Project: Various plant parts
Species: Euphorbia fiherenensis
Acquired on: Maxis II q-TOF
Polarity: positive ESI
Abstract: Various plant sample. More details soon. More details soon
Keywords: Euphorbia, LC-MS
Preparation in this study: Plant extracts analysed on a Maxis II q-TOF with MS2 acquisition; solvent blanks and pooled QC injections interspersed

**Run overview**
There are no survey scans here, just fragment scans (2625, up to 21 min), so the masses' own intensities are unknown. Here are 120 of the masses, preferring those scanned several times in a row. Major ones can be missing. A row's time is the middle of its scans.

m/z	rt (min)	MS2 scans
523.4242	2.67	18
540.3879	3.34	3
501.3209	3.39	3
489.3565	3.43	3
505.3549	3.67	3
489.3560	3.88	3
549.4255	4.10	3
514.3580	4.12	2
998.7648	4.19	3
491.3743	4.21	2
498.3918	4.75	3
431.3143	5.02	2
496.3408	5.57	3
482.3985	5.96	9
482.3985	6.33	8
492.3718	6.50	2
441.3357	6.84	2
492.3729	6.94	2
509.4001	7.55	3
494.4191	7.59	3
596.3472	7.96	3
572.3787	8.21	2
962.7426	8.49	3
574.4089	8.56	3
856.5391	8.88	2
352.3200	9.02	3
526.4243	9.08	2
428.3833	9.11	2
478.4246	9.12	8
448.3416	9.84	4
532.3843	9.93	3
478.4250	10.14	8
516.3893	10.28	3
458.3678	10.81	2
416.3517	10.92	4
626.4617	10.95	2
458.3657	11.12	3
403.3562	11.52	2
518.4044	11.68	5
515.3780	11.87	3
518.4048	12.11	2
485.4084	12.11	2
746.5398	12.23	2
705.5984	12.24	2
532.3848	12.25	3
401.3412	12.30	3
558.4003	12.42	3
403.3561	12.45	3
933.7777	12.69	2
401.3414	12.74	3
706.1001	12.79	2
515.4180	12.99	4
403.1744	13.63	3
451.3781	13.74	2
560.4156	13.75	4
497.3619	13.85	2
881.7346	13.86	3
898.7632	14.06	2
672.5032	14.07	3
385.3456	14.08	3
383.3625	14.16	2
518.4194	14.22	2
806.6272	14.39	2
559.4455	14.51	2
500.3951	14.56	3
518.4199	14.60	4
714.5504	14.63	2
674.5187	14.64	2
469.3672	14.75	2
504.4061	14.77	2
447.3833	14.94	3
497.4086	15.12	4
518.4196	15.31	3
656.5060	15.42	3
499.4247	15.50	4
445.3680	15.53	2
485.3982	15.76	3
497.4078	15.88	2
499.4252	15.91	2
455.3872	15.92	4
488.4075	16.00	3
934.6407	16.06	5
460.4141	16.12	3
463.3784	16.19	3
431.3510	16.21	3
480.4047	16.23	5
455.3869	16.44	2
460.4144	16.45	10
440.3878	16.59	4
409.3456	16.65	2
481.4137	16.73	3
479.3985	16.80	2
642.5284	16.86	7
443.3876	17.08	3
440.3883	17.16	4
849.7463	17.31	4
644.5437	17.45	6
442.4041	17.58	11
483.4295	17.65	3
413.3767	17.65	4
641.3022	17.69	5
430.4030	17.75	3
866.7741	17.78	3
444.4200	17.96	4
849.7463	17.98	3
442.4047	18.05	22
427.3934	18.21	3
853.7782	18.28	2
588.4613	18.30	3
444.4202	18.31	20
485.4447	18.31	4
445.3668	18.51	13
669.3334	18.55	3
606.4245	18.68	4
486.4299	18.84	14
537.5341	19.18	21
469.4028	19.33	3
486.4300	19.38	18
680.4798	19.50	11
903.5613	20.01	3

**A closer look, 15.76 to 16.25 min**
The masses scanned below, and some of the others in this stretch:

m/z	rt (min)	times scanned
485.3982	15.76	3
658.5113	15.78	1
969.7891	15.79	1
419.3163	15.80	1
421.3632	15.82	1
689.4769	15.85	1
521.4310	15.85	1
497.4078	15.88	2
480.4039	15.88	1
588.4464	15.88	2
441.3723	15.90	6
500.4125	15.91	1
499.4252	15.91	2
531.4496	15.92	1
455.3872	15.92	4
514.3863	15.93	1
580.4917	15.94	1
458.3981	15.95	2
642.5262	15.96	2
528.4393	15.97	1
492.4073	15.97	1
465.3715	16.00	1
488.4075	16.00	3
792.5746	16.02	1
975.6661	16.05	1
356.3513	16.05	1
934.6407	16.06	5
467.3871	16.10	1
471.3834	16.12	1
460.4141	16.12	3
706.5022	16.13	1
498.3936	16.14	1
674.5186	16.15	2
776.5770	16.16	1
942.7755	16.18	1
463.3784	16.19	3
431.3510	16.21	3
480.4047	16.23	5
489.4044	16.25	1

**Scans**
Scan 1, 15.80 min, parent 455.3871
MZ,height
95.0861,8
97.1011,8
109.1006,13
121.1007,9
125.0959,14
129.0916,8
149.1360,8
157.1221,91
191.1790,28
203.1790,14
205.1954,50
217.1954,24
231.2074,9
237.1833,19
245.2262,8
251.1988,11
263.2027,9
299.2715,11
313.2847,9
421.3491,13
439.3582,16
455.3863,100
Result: The ion is C31H51O2+.
Assigned peaks:
- 95.0861 C7H11+
- 97.1011 C7H13+
- 109.1006 C8H13+
- 125.0959 C8H13O+
- 129.0916 C7H13O2+
- 157.1221 C9H17O2+
- 205.1954 C15H25+
- 217.1954 C16H25+
- 237.1833 C15H25O2+
- 245.2262 C18H29+
- 251.1988 C16H27O2+
- 263.2027 C17H27O2+
- 299.2715 C22H35+
- 313.2847 C23H37+
- 421.3491 C30H45O+
- 439.3582 C30H47O2+ (CH4 lost)
- 455.3863 C31H51O2+ precursor

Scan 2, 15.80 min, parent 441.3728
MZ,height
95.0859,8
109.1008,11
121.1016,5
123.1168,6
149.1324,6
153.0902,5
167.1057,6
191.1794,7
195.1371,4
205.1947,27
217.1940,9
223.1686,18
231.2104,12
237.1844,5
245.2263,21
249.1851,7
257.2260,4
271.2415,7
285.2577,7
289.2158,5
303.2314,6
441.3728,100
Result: The ion is C30H49O2+.
Assigned peaks:
- 95.0859 C7H11+
- 109.1008 C8H13+
- 153.0902 C9H13O2+
- 167.1057 C10H15O2+
- 195.1371 C12H19O2+
- 205.1947 C15H25+
- 217.1940 C16H25+
- 223.1686 C14H23O2+
- 231.2104 C17H27+
- 237.1844 C15H25O2+
- 245.2263 C18H29+
- 249.1851 C16H25O2+
- 257.2260 C19H29+
- 271.2415 C20H31+
- 285.2577 C21H33+
- 289.2158 C19H29O2+
- 303.2314 C20H31O2+
- 441.3728 C30H49O2+ precursor

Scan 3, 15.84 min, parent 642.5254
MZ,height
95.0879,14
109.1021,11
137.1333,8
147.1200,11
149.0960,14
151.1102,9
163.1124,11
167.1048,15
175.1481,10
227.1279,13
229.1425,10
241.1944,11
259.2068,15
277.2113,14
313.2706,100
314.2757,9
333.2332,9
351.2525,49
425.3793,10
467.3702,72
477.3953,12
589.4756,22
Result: C37H72NO7+; most likely C37H68O7 as [M+NH4]+. No structure assigned.
Assigned peaks:
- 109.1021 C8H13+
- 137.1333 C10H17+
- 149.0960 C10H13O+
- 151.1102 C10H15O+
- 163.1124 C11H15O+
- 167.1048 C10H15O2+
- 175.1481 C13H19+
- 227.1279 C12H19O4+
- 229.1425 C12H21O4+
- 241.1944 C18H25+
- 259.2068 C18H27O+
- 313.2706 C19H37O3+
- 351.2525 C21H35O4+
- 467.3702 C28H51O5+
- 589.4756 C37H65O5+ (2 H2O + NH3 lost)

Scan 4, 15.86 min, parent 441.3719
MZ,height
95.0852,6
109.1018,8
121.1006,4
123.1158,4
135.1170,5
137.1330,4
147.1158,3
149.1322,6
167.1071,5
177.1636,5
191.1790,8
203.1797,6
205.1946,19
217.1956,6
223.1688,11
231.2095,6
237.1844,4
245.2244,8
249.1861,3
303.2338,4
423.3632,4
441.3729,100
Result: The ion is C30H49O2+.
Assigned peaks:
- 95.0852 C7H11+
- 109.1018 C8H13+
- 137.1330 C10H17+
- 147.1158 C11H15+
- 167.1071 C10H15O2+
- 205.1946 C15H25+
- 217.1956 C16H25+
- 223.1688 C14H23O2+
- 231.2095 C17H27+
- 237.1844 C15H25O2+
- 245.2244 C18H29+
- 249.1861 C16H25O2+
- 303.2338 C20H31O2+
- 423.3632 C30H47O+ (H2O lost)
- 441.3729 C30H49O2+ precursor

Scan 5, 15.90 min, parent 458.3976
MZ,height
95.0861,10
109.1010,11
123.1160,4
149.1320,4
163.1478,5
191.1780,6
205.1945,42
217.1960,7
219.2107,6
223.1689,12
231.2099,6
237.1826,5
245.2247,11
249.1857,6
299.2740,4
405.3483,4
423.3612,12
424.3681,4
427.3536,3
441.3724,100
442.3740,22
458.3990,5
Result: The ion is C30H52NO2+.
Assigned peaks:
- 95.0861 C7H11+
- 109.1010 C8H13+
- 205.1945 C15H25+
- 217.1960 C16H25+
- 219.2107 C16H27+
- 223.1689 C14H23O2+
- 231.2099 C17H27+
- 237.1826 C15H25O2+
- 245.2247 C18H29+
- 249.1857 C16H25O2+
- 423.3612 C30H47O+ (H2O + NH3 lost)
- 441.3724 C30H49O2+ (NH3 lost)
- 458.3990 C30H52NO2+ precursor

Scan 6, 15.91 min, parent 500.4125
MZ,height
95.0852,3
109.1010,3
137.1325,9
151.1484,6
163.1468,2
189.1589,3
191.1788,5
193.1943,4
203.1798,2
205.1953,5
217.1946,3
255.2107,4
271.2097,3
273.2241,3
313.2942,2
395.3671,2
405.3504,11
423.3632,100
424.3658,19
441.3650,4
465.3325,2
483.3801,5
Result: C32H54NO3+; most likely C32H50O3 as [M+NH4]+. No structure assigned.
Assigned peaks:
- 137.1325 C10H17+
- 151.1484 C11H19+
- 193.1943 C14H25+
- 205.1953 C15H25+
- 255.2107 C19H27+
- 405.3504 C30H45+
- 423.3632 C30H47O+ (C2H7NO2 lost)
- 483.3801 C32H51O3+ (NH3 lost)

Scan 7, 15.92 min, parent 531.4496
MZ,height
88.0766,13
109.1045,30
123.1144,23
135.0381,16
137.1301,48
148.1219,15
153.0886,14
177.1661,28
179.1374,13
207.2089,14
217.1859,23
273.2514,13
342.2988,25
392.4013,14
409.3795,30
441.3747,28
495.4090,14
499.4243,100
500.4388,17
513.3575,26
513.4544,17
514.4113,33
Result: Mass differences fit CH4O to 499.4243. Low-mass fragments fit 88.0766 C4H10NO+.

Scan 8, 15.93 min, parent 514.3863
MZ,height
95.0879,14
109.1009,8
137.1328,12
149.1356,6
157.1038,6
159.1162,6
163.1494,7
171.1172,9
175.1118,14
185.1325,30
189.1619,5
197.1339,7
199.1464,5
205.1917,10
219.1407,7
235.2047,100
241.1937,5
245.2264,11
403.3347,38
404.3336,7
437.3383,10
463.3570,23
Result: Low-mass fragments fit 137.1328 C10H17+. Tentative formulas, best first: C27H52N3O6+ 0.14.

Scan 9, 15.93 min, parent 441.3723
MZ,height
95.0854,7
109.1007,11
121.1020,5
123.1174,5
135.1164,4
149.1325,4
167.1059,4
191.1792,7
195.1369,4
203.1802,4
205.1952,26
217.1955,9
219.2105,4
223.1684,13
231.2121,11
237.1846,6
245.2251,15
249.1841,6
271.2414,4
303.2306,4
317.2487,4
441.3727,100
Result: The ion is C30H49O2+.
Assigned peaks:
- 95.0854 C7H11+
- 109.1007 C8H13+
- 167.1059 C10H15O2+
- 195.1369 C12H19O2+
- 205.1952 C15H25+
- 217.1955 C16H25+
- 219.2105 C16H27+
- 223.1684 C14H23O2+
- 231.2121 C17H27+
- 237.1846 C15H25O2+
- 245.2251 C18H29+
- 249.1841 C16H25O2+
- 271.2414 C20H31+
- 303.2306 C20H31O2+
- 317.2487 C21H33O2+
- 441.3727 C30H49O2+ precursor

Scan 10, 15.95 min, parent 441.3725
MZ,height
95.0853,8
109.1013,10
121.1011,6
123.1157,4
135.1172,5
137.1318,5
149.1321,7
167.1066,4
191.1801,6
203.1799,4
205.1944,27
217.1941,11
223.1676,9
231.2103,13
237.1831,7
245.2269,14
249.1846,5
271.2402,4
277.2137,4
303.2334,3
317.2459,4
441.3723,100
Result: The ion is C30H49O2+.
Assigned peaks:
- 95.0853 C7H11+
- 109.1013 C8H13+
- 137.1318 C10H17+
- 167.1066 C10H15O2+
- 205.1944 C15H25+
- 217.1941 C16H25+
- 223.1676 C14H23O2+
- 231.2103 C17H27+
- 237.1831 C15H25O2+
- 245.2269 C18H29+
- 249.1846 C16H25O2+
- 271.2402 C20H31+
- 277.2137 C18H29O2+
- 303.2334 C20H31O2+
- 317.2459 C21H33O2+
- 441.3723 C30H49O2+ precursor

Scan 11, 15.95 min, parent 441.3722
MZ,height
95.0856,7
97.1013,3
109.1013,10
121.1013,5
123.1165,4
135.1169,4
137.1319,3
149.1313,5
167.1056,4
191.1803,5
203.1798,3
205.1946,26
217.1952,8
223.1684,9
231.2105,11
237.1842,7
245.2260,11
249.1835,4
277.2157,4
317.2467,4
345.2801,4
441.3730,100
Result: The ion is C30H49O2+.
Assigned peaks:
- 95.0856 C7H11+
- 97.1013 C7H13+
- 109.1013 C8H13+
- 137.1319 C10H17+
- 167.1056 C10H15O2+
- 205.1946 C15H25+
- 217.1952 C16H25+
- 223.1684 C14H23O2+
- 231.2105 C17H27+
- 237.1842 C15H25O2+
- 245.2260 C18H29+
- 249.1835 C16H25O2+
- 277.2157 C18H29O2+
- 317.2467 C21H33O2+
- 345.2801 C23H37O2+ (C7H12 lost)
- 441.3730 C30H49O2+ precursor

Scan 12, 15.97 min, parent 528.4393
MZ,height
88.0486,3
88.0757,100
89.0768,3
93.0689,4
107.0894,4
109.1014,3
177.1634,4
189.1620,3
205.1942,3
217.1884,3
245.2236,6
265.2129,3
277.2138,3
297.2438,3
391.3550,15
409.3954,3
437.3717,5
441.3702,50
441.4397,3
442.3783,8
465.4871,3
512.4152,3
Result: Tentative formulas, best first: C34H58NO3+ 0.70. The first would be C34H57NO3 as [M+H]+. Under C34H58NO3+: peaks explained: 441.3702 C30H49O2+, 437.3717 C31H49O+, 391.3550 C26H47O2+, 245.2236 C18H29+, 88.0757 C4H10NO+.

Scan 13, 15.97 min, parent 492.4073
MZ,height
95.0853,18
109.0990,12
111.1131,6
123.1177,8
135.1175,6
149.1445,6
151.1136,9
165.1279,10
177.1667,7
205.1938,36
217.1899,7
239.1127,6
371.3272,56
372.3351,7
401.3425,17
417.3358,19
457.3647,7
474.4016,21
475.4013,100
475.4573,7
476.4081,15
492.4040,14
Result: Best ion formula, uncertain: C30H54NO4+. Another ion of the same compound would help confirm this.
Assigned peaks:
- 95.0853 C7H11+
- 165.1279 C11H17O+
- 205.1938 C15H25+
- 371.3272 C26H43O+
- 401.3425 C27H45O2+ (C3H9NO2 lost)
- 417.3358 C27H45O3+ (C3H9NO lost)
- 457.3647 C30H49O3+ (H2O + NH3 lost)
- 492.4040 C30H54NO4+ precursor

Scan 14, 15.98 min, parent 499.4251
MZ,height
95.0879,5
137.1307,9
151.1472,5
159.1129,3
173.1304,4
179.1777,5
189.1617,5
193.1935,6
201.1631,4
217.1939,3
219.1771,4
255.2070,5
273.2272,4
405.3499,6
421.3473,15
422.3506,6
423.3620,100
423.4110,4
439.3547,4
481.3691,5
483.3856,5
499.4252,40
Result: Best ion formula, uncertain: C32H55N2O2+. A better scan would help confirm this.
Assigned peaks:
- 137.1307 C10H17+
- 151.1472 C11H19+
- 179.1777 C13H23+
- 193.1935 C14H25+
- 201.1631 C15H21+
- 255.2070 C14H27N2O2+
- 421.3473 C30H45O+
- 423.3620 C30H47O+ (C2H8N2O lost)
- 439.3547 C30H47O2+ (C2H8N2 lost)
- 499.4252 C32H55N2O2+ precursor

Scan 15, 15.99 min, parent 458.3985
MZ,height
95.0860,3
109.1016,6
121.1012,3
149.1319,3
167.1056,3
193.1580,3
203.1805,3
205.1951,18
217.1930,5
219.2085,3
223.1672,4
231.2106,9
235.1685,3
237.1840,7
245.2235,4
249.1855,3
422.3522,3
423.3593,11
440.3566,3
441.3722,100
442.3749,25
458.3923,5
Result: The ion is C30H52NO2+.
Assigned peaks:
- 109.1016 C8H13+
- 205.1951 C15H25+
- 217.1930 C16H25+
- 223.1672 C14H23O2+
- 231.2106 C17H27+
- 237.1840 C15H25O2+
- 423.3593 C30H47O+ (H2O + NH3 lost)
- 441.3722 C30H49O2+ (NH3 lost)

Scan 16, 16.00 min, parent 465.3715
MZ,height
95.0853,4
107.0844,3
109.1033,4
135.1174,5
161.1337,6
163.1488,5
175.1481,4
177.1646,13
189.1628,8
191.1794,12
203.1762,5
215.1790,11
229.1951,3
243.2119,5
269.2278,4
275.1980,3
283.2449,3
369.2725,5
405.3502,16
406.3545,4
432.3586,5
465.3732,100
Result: The ion is C32H49O2+.
Assigned peaks:
- 95.0853 C7H11+
- 107.0844 C8H11+
- 175.1481 C13H19+
- 215.1790 C16H23+
- 229.1951 C17H25+
- 243.2119 C18H27+
- 269.2278 C20H29+
- 275.1980 C18H27O2+
- 405.3502 C30H45+ (C2H4O2 lost)
- 465.3732 C32H49O2+ precursor

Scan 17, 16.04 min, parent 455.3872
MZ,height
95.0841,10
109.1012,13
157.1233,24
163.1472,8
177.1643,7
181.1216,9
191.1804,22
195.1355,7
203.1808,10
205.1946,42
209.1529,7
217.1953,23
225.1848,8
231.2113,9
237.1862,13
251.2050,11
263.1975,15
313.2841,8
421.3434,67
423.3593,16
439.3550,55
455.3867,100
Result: The ion is C31H51O2+. Class: Prenol lipids.
Assigned peaks:
- 95.0841 C7H11+
- 109.1012 C8H13+
- 157.1233 C9H17O2+
- 181.1216 C11H17O2+
- 195.1355 C12H19O2+
- 205.1946 C15H25+
- 209.1529 C13H21O2+
- 217.1953 C16H25+
- 225.1848 C14H25O2+
- 231.2113 C17H27+
- 237.1862 C15H25O2+
- 263.1975 C17H27O2+
- 421.3434 C30H45O+
- 423.3593 C30H47O+ (CH4O lost)
- 439.3550 C30H47O2+ (CH4 lost)
- 455.3867 C31H51O2+ precursor

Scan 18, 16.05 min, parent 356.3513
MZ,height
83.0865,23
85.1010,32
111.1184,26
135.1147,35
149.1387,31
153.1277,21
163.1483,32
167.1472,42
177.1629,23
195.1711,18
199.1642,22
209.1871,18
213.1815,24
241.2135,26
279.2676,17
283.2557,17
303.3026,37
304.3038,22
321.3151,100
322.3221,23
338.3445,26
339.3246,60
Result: The ion is C22H46NO2+.
Assigned peaks:
- 83.0865 C6H11+
- 85.1010 C6H13+
- 111.1184 C8H15+
- 153.1277 C10H17O+
- 241.2135 C15H29O2+
- 279.2676 C19H35O+
- 303.3026 C22H39+ (2 H2O + NH3 lost)
- 321.3151 C22H41O+ (H2O + NH3 lost)
- 338.3445 C22H44NO+ (H2O lost)
- 339.3246 C22H43O2+ (NH3 lost)

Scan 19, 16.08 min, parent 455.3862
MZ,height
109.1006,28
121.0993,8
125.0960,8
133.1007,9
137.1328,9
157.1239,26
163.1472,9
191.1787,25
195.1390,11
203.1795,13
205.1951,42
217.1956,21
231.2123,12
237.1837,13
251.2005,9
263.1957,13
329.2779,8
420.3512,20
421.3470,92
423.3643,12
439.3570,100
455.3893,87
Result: The ion is C31H51O2+. Class: Prenol lipids.
Assigned peaks:
- 109.1006 C8H13+
- 125.0960 C8H13O+
- 133.1007 C10H13+
- 137.1328 C10H17+
- 157.1239 C9H17O2+
- 195.1390 C12H19O2+
- 205.1951 C15H25+
- 217.1956 C16H25+
- 231.2123 C17H27+
- 237.1837 C15H25O2+
- 251.2005 C16H27O2+
- 421.3470 C30H45O+
- 423.3643 C30H47O+ (CH4O lost)
- 439.3570 C30H47O2+ (CH4 lost)
- 455.3893 C31H51O2+ precursor

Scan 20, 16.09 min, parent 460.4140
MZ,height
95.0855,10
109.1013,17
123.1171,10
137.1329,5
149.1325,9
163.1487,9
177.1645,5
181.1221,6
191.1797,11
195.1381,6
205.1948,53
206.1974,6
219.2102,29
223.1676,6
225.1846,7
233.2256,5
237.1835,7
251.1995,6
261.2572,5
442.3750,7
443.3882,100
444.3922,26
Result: The ion is C30H54NO2+.
Assigned peaks:
- 95.0855 C7H11+
- 109.1013 C8H13+
- 137.1329 C10H17+
- 181.1221 C11H17O2+
- 195.1381 C12H19O2+
- 205.1948 C15H25+
- 219.2102 C16H27+
- 223.1676 C14H23O2+
- 225.1846 C14H25O2+
- 233.2256 C17H29+
- 237.1835 C15H25O2+
- 251.1995 C16H27O2+
- 261.2572 C19H33+
- 443.3882 C30H51O2+ (NH3 lost)

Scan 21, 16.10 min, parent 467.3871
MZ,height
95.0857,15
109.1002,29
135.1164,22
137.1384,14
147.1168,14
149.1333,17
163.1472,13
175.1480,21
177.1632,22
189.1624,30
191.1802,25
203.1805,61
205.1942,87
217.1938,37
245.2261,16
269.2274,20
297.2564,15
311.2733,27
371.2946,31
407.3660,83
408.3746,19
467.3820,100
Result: The ion is C32H51O2+. Class: Prenol lipids.
Assigned peaks:
- 95.0857 C7H11+
- 109.1002 C8H13+
- 147.1168 C11H15+
- 175.1480 C13H19+
- 205.1942 C15H25+
- 217.1938 C16H25+
- 245.2261 C18H29+
- 269.2274 C20H29+
- 297.2564 C22H33+
- 311.2733 C23H35+
- 371.2946 C25H39O2+ (C7H12 lost)
- 407.3660 C30H47+ (C2H4O2 lost)
- 467.3820 C32H51O2+ precursor

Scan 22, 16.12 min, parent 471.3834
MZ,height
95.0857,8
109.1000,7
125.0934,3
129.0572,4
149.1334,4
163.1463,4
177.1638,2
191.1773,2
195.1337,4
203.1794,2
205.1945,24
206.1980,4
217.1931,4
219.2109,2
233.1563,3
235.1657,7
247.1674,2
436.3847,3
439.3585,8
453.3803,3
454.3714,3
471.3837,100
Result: The ion is C31H51O3+.
Assigned peaks:
- 95.0857 C7H11+
- 109.1000 C8H13+
- 205.1945 C15H25+
- 217.1931 C16H25+
- 219.2109 C16H27+
- 247.1674 C16H23O2+
- 439.3585 C30H47O2+ (CH4O lost)
- 471.3837 C31H51O3+ precursor

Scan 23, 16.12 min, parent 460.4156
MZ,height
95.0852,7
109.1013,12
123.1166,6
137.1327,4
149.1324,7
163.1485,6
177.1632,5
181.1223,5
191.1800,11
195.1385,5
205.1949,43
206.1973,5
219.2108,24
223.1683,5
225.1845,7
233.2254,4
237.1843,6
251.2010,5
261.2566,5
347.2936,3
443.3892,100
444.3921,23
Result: The ion is C30H54NO2+.
Assigned peaks:
- 95.0852 C7H11+
- 109.1013 C8H13+
- 137.1327 C10H17+
- 181.1223 C11H17O2+
- 195.1385 C12H19O2+
- 205.1949 C15H25+
- 219.2108 C16H27+
- 223.1683 C14H23O2+
- 225.1845 C14H25O2+
- 233.2254 C17H29+
- 237.1843 C15H25O2+
- 251.2010 C16H27O2+
- 261.2566 C19H33+
- 443.3892 C30H51O2+ (NH3 lost)

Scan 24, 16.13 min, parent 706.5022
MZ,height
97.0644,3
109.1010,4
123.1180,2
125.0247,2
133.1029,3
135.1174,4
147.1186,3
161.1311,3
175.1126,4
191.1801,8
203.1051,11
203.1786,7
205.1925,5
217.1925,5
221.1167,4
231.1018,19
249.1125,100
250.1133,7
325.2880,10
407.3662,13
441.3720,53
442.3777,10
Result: Best ion formula, uncertain: C44H68NO6+.
Assigned peaks:
- 109.1010 C8H13+
- 203.1051 C13H15O2+
- 205.1925 C15H25+
- 217.1925 C16H25+
- 221.1167 C13H17O3+
- 231.1018 C14H15O3+
- 249.1125 C14H17O4+
- 325.2880 C24H37+
- 407.3662 C30H47+
- 441.3720 C30H49O2+

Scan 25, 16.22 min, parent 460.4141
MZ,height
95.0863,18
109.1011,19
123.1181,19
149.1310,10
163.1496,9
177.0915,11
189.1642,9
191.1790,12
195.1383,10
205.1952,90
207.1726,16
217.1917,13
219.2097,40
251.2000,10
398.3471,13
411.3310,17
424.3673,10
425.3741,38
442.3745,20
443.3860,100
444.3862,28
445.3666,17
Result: The ion is C30H54NO2+.
Assigned peaks:
- 95.0863 C7H11+
- 109.1011 C8H13+
- 177.0915 C11H13O2+
- 195.1383 C12H19O2+
- 205.1952 C15H25+
- 207.1726 C14H23O+
- 219.2097 C16H27+
- 251.2000 C16H27O2+
- 425.3741 C30H49O+ (H2O + NH3 lost)
- 443.3860 C30H51O2+ (NH3 lost)
- 444.3862 C29H50NO2+ (CH4 lost)

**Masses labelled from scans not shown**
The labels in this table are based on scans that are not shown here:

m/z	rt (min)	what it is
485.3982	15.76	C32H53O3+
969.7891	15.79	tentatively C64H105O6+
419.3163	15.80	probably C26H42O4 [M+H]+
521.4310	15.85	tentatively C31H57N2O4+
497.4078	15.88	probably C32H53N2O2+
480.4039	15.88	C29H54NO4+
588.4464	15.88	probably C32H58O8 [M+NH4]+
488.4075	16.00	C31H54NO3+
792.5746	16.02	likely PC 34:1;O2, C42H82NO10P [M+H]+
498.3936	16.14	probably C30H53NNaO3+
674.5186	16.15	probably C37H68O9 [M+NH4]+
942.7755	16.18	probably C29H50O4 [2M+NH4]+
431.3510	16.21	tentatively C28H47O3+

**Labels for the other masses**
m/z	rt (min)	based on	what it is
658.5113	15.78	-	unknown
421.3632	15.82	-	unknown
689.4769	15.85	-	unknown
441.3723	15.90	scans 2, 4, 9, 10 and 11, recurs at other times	C30H49O2+ (perhaps background, or a peak's tail)
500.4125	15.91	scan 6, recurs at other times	probably C32H50O3 [M+NH4]+ (perhaps background, or a peak's tail)
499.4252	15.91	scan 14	tentatively C32H55N2O2+
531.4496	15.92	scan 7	unknown
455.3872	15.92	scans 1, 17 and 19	C31H51O2+
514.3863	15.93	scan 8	unknown
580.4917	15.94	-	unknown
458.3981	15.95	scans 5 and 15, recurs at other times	C30H52NO2+ (perhaps background, or a peak's tail)
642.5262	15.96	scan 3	probably C37H68O7 [M+NH4]+
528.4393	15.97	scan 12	unknown
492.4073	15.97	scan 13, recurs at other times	tentatively C30H54NO4+ (perhaps background, or a peak's tail)
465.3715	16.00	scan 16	C32H49O2+
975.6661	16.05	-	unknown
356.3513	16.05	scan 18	C22H46NO2+
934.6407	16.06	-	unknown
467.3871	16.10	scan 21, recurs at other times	C32H51O2+ (perhaps background, or a peak's tail)
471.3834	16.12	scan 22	C31H51O3+
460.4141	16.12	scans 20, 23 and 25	C30H54NO2+
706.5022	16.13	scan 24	tentatively C44H68NO6+
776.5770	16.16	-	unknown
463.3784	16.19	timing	probably [M+H]+ of the molecule that gives 942.7755 (C29H50O4)
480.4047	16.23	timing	probably [M+NH4]+ of the molecule that gives 942.7755 (C29H50O4)
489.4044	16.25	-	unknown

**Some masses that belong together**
- At 16.18 min, 3 masses probably come from one molecule, C29H50O4: 942.7755 [2M+NH4]+, 463.3784 [M+H]+ and 480.4047 [M+NH4]+.